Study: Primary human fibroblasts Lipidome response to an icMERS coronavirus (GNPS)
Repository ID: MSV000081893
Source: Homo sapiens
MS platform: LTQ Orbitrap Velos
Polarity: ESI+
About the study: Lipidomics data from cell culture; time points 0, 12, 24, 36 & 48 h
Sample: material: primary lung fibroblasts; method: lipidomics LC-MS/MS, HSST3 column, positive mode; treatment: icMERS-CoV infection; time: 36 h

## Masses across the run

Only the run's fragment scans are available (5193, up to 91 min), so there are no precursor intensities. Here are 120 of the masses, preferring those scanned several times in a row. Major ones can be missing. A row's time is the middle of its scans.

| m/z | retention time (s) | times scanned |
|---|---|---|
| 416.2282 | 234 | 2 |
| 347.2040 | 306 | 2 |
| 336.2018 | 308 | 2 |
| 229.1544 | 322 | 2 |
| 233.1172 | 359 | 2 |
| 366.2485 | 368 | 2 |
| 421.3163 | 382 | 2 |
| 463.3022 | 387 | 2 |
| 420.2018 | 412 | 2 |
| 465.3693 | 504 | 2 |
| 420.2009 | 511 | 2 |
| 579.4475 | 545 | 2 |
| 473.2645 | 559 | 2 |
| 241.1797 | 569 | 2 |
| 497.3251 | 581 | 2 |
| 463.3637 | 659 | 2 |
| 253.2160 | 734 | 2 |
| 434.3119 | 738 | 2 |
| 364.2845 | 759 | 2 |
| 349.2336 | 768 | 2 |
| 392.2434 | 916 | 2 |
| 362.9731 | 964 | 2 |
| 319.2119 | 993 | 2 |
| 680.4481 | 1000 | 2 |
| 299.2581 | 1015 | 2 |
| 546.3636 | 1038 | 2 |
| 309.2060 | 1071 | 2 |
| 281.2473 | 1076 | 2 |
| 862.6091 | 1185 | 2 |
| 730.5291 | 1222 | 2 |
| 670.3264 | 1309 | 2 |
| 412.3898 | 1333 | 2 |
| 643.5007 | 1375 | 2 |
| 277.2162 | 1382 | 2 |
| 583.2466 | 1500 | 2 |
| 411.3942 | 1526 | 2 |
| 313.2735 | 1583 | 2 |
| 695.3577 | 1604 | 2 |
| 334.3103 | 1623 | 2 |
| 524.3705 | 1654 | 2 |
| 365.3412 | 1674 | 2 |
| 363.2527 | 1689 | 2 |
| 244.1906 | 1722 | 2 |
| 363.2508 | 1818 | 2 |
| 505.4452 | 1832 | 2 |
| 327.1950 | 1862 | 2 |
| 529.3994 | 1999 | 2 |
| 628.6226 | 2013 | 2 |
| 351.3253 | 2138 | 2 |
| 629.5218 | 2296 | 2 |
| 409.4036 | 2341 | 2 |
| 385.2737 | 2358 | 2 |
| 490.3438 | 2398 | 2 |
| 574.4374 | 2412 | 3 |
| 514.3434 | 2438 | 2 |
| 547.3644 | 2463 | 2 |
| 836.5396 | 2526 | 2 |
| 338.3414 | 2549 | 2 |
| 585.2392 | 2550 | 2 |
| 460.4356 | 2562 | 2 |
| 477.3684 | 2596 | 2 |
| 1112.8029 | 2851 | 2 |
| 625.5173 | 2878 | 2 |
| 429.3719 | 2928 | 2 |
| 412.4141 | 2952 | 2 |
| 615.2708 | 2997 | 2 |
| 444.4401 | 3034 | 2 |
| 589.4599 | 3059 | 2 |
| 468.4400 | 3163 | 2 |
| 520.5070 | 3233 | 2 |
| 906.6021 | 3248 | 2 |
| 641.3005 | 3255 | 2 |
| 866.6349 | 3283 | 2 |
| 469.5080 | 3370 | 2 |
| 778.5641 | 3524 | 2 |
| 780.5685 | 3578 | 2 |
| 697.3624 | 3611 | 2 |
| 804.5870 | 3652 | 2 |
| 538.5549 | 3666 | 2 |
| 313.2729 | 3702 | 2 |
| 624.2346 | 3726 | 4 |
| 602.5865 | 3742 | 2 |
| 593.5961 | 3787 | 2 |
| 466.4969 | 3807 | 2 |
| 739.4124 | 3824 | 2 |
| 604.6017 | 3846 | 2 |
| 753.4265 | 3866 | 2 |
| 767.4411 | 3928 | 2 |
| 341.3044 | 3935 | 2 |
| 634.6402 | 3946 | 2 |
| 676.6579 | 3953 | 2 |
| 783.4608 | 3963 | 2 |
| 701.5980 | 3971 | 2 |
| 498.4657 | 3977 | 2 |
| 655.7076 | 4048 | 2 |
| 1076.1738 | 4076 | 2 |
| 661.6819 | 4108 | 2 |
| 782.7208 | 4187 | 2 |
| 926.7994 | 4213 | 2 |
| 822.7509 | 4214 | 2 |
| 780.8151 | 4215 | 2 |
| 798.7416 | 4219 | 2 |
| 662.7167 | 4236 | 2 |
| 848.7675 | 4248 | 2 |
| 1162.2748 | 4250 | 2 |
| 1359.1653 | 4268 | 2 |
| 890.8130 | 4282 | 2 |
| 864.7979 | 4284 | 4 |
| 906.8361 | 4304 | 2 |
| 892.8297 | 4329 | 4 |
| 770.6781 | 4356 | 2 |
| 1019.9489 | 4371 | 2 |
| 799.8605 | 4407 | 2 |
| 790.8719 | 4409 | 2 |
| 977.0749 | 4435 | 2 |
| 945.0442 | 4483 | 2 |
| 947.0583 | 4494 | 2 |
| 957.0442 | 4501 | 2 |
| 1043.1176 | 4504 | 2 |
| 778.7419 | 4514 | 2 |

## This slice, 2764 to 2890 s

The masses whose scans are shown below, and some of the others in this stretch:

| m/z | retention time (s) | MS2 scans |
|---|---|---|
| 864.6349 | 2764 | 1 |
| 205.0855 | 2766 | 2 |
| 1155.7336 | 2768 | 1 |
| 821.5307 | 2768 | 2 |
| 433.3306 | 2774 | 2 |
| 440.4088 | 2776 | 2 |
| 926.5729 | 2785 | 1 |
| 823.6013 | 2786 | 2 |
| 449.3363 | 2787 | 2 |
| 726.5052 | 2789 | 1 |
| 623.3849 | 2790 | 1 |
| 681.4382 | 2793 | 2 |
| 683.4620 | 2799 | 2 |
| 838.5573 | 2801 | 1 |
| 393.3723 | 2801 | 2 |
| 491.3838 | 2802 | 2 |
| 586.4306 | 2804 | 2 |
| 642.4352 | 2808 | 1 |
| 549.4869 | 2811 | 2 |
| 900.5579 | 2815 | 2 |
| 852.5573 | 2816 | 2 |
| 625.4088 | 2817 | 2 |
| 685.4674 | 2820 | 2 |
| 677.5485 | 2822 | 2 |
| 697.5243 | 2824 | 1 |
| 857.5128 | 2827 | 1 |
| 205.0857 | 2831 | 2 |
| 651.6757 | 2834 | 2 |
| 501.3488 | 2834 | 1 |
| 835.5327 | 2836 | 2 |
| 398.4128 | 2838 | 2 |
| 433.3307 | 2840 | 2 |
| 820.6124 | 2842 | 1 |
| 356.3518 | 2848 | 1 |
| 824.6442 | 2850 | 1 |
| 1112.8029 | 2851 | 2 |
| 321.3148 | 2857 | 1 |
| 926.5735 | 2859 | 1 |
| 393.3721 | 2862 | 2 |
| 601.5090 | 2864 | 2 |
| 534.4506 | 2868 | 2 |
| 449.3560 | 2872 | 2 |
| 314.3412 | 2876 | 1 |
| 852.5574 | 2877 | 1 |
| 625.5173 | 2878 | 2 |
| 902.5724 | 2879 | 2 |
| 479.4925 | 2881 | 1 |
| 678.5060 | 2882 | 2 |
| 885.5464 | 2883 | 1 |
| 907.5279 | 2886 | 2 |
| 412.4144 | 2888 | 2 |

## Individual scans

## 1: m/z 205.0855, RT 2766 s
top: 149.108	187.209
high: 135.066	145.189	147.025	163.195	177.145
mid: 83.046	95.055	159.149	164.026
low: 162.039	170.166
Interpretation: Ion formula probably C12H13O3+. A better scan would help confirm this. Much of the strong signal is not assigned to this ion.

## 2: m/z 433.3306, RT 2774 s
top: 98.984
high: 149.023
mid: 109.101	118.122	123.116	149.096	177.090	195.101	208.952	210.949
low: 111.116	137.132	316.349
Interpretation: Ion formula probably C27H45O4+.

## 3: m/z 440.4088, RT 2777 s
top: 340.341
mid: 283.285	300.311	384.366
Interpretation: The ion is C27H54NO3+. A better scan would help confirm this. Much of the strong signal is not assigned to this ion.

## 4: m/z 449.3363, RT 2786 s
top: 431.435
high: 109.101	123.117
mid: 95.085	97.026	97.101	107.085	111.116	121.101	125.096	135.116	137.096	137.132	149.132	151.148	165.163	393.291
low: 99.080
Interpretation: By mass alone: 165.163 C12H21+, 151.148 C11H19+, 149.132 C11H17+, 137.132 C10H17+, 135.116 C10H15+, 123.117 C9H15+, 121.101 C9H13+, 111.116 C8H15+, 109.101 C8H13+, 107.085 C8H11+, 97.101 C7H13+, 95.085 C7H11+.

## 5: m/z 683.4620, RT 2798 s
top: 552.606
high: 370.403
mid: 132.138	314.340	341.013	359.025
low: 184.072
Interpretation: Ion formula probably C40H63N2O7+. Another ion of the same compound would help confirm this. Much of the strong signal is not assigned to this ion.

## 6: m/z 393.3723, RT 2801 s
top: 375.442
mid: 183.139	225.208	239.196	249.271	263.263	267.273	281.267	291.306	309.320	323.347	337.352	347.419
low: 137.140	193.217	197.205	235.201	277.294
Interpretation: Ion formula probably C26H49O2+. A better scan would help confirm this. Much of the strong signal is not assigned to this ion.

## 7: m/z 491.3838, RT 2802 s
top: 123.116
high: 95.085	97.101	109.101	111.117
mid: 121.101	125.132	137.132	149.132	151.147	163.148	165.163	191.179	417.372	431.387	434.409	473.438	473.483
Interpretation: By mass alone: 165.163 C12H21+, 163.148 C12H19+, 151.147 C11H19+, 149.132 C11H17+, 137.132 C10H17+, 125.132 C9H17+, 123.116 C9H15+, 121.101 C9H13+, 111.117 C8H15+, 109.101 C8H13+, 97.101 C7H13+, 95.085 C7H11+. Tentative formulas, best first: C29H51N2O4+, score 0.42.

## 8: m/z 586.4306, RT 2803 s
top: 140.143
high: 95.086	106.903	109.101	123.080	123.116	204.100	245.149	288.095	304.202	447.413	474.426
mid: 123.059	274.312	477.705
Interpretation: By mass alone: 140.143 C9H18N+, 109.101 C8H13+, 95.086 C7H11+.

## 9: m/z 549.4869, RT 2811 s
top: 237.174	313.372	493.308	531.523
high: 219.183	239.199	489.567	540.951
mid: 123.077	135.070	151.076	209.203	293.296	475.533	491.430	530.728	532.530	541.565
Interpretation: The ion is C35H65O4+. A better scan would help confirm this.

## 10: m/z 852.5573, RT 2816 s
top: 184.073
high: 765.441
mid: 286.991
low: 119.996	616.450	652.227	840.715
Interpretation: Ion formula probably C43H83NO13P+. Another ion of the same compound would help confirm this. (p = 0.53).
Annotated peaks:
  184.073 C5H15NO4P+
  616.450 C30H67NO9P+

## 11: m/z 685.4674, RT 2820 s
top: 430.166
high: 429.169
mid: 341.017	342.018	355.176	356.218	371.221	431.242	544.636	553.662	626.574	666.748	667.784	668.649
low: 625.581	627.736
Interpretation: Likely siloxane background ion. A better scan would help confirm this. (p = 0.93)

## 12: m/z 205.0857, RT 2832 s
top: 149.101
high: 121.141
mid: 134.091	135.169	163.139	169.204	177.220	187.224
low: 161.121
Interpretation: The ion is C12H13O3+. A better scan would help confirm this. Much of the strong signal is not assigned to this ion.

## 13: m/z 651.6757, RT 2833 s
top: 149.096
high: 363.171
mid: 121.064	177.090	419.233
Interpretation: Ion formula probably C42H87N2O2+. (p = 0.80).
Annotated peaks:
  121.064 C8H9O+
  149.096 C10H13O+

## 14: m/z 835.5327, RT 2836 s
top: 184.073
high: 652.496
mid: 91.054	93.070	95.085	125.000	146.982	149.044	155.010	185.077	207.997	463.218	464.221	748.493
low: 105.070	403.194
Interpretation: By mass alone: 95.085 C7H11+, 93.070 C7H9+, 91.054 C7H7+.

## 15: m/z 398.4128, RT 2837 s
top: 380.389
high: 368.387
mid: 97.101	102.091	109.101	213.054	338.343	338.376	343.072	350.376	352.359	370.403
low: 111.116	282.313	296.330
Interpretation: By mass alone: 109.101 C8H13+, 97.101 C7H13+.

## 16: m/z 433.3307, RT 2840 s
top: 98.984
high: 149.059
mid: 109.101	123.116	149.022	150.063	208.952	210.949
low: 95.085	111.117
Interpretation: By mass alone: 123.116 C9H15+, 109.101 C8H13+.

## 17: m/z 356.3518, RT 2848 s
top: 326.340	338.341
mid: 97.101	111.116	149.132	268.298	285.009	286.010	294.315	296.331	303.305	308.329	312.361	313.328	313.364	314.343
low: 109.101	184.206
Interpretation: Likely formula C22H45NO2 ([M+H]+, ion C22H46NO2+). (p = 0.94).
Annotated peaks:
  97.101 C7H13+
  109.101 C8H13+
  111.116 C8H15+
  149.132 C11H17+
  184.206 C12H26N+
  268.298 C18H38N+ (loss of C4H8O2)
  294.315 C20H40N+ (loss of C2H6O2)
  296.331 C20H42N+ (loss of C2H4O2)
  303.305 C22H39+ (loss of 2 H2O + NH3)
  308.329 C21H42N+ (loss of CH4O2)
  312.361 C21H46N+ (loss of CO2)
  314.343 C20H44NO+ (loss of C2H2O)
  326.340 C21H44NO+ (loss of CH2O)
  338.341 C22H44NO+ (loss of H2O)

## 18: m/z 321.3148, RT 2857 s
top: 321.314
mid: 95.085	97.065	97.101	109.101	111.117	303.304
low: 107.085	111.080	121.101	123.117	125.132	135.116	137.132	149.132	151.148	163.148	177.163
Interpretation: The ion is C22H41O+. (p = 1.00).
Annotated peaks:
  95.085 C7H11+
  97.065 C6H9O+
  97.101 C7H13+
  107.085 C8H11+
  109.101 C8H13+
  111.080 C7H11O+
  111.117 C8H15+
  121.101 C9H13+
  123.117 C9H15+
  125.132 C9H17+
  135.116 C10H15+
  137.132 C10H17+
  149.132 C11H17+
  151.148 C11H19+
  163.148 C12H19+
  177.163 C13H21+
  303.304 C22H39+ (loss of H2O)
  321.314 C22H41O+ precursor

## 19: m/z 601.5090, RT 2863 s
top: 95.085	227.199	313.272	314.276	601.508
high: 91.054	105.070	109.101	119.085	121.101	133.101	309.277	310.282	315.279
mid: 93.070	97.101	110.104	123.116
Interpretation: By mass alone: 133.101 C10H13+, 123.116 C9H15+, 121.101 C9H13+, 119.085 C9H11+, 109.101 C8H13+, 105.070 C8H9+, 97.101 C7H13+, 95.085 C7H11+, 93.070 C7H9+, 91.054 C7H7+.

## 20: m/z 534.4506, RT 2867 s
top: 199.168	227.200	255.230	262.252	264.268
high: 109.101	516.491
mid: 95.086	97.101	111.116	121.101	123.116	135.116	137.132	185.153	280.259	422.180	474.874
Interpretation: Ion formula probably C33H60NO4+. (p = 0.58).
Annotated peaks:
  95.086 C7H11+
  97.101 C7H13+
  109.101 C8H13+
  111.116 C8H15+
  121.101 C9H13+
  123.116 C9H15+
  135.116 C10H15+
  137.132 C10H17+
  185.153 C11H21O2+
  199.168 C12H23O2+
  227.200 C14H27O2+
  255.230 C16H31O2+
  262.252 C18H32N+
  264.268 C18H34N+

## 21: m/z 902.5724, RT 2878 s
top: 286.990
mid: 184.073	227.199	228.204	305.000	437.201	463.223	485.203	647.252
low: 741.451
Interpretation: Probably PI 38:5, C47H81O13P, as [M+NH4]+. Another ion of the same compound would help confirm this. (p = 0.81).
Annotated peaks:
  184.073 C5H15NO4P+
  227.199 C14H27O2+
  741.451 C36H70O13P+

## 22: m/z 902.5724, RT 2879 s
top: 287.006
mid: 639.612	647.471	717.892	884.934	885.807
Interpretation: The ion is C47H85NO13P+. Another ion of the same compound would help confirm this. (p = 0.94).
Annotated peaks:
  647.471 C35H67O10+

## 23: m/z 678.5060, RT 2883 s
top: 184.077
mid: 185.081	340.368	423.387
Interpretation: Likely formula C36H72NO8P ([M+H]+, ion C36H73NO8P+). (p = 0.88). Likely class: Glycerophospholipids.
Annotated peaks:
  184.077 C12H10NO+

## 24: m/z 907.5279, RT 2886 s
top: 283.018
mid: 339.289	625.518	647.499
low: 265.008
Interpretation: Likely formula C47H81O13P ([M+Na]+, ion C47H81NaO13P+). (p = 0.98). Likely class: Glycerophospholipids.
Annotated peaks:
  265.008 C6H11NaO8P+
  283.018 C6H13NaO9P+

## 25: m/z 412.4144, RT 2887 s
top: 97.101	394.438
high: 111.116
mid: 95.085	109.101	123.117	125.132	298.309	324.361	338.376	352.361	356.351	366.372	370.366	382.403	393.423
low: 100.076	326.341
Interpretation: Precursor loses C3H6 to 370.366, C2H6O to 366.372, C4H8 to 356.351. By mass alone: 125.132 C9H17+, 123.117 C9H15+, 111.116 C8H15+, 109.101 C8H13+, 97.101 C7H13+, 95.085 C7H11+.

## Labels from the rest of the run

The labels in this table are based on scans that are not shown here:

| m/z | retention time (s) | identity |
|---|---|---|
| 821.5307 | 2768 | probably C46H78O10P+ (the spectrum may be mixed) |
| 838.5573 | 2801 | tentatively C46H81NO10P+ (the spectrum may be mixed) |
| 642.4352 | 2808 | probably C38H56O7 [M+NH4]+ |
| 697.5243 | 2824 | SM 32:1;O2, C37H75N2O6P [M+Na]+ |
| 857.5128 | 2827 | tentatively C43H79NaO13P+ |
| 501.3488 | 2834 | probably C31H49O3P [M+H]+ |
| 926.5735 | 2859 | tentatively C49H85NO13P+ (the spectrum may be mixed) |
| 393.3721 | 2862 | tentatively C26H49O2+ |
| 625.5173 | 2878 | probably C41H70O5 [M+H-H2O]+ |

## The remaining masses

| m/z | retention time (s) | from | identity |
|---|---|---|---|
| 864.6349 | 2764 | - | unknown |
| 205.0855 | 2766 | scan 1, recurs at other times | tentatively C12H13O3+ (the spectrum may be mixed) (perhaps background, or a peak's tail) |
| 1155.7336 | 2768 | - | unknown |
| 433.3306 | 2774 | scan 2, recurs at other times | tentatively C27H45O4+ (perhaps background, or a peak's tail) |
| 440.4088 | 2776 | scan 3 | probably C27H54NO3+ (the spectrum may be mixed) |
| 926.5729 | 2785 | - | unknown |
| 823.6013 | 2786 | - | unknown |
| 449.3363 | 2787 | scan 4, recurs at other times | unknown (perhaps background, or a peak's tail) |
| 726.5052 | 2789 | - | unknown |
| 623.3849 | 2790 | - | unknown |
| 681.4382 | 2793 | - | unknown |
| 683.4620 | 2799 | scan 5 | tentatively C40H63N2O7+ (the spectrum may be mixed) |
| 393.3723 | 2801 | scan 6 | tentatively C26H49O2+ (the spectrum may be mixed) |
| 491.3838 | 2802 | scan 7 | unknown |
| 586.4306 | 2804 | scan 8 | unknown |
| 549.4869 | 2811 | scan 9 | probably C35H65O4+ |
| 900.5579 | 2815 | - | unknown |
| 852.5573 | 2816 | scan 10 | tentatively C43H83NO13P+ |
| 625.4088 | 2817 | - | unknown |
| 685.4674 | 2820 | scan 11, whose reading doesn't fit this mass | unknown |
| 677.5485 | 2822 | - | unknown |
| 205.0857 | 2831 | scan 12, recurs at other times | probably C12H13O3+ (the spectrum may be mixed) (perhaps background, or a peak's tail) |
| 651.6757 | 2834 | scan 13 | tentatively C42H87N2O2+ |
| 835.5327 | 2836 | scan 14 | unknown |
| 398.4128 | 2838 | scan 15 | unknown |
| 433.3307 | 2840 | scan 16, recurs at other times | unknown (perhaps background, or a peak's tail) |
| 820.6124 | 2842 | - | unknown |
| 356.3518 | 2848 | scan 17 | probably C22H45NO2 [M+H]+ |
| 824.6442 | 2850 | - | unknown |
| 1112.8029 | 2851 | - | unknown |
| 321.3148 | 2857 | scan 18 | C22H41O+ |
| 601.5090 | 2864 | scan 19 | unknown |
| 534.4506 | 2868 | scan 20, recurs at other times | tentatively C33H60NO4+ (perhaps background, or a peak's tail) |
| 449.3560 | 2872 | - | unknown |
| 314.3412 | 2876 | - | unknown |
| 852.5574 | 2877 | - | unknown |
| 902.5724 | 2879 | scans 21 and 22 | likely PI 38:5, C47H81O13P [M+NH4]+ |
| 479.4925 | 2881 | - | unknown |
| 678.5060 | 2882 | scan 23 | probably C36H72NO8P [M+H]+ |
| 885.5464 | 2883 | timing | probably [M+H]+ of the molecule that gives 907.5279 (C47H81O13P) |
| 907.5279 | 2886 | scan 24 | probably C47H81O13P [M+Na]+ |
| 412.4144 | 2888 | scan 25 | unknown |

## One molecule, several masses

- At 2886 s, 2 masses probably come from one molecule, C47H81O13P: 907.5279 [M+Na]+ and 885.5464 [M+H]+.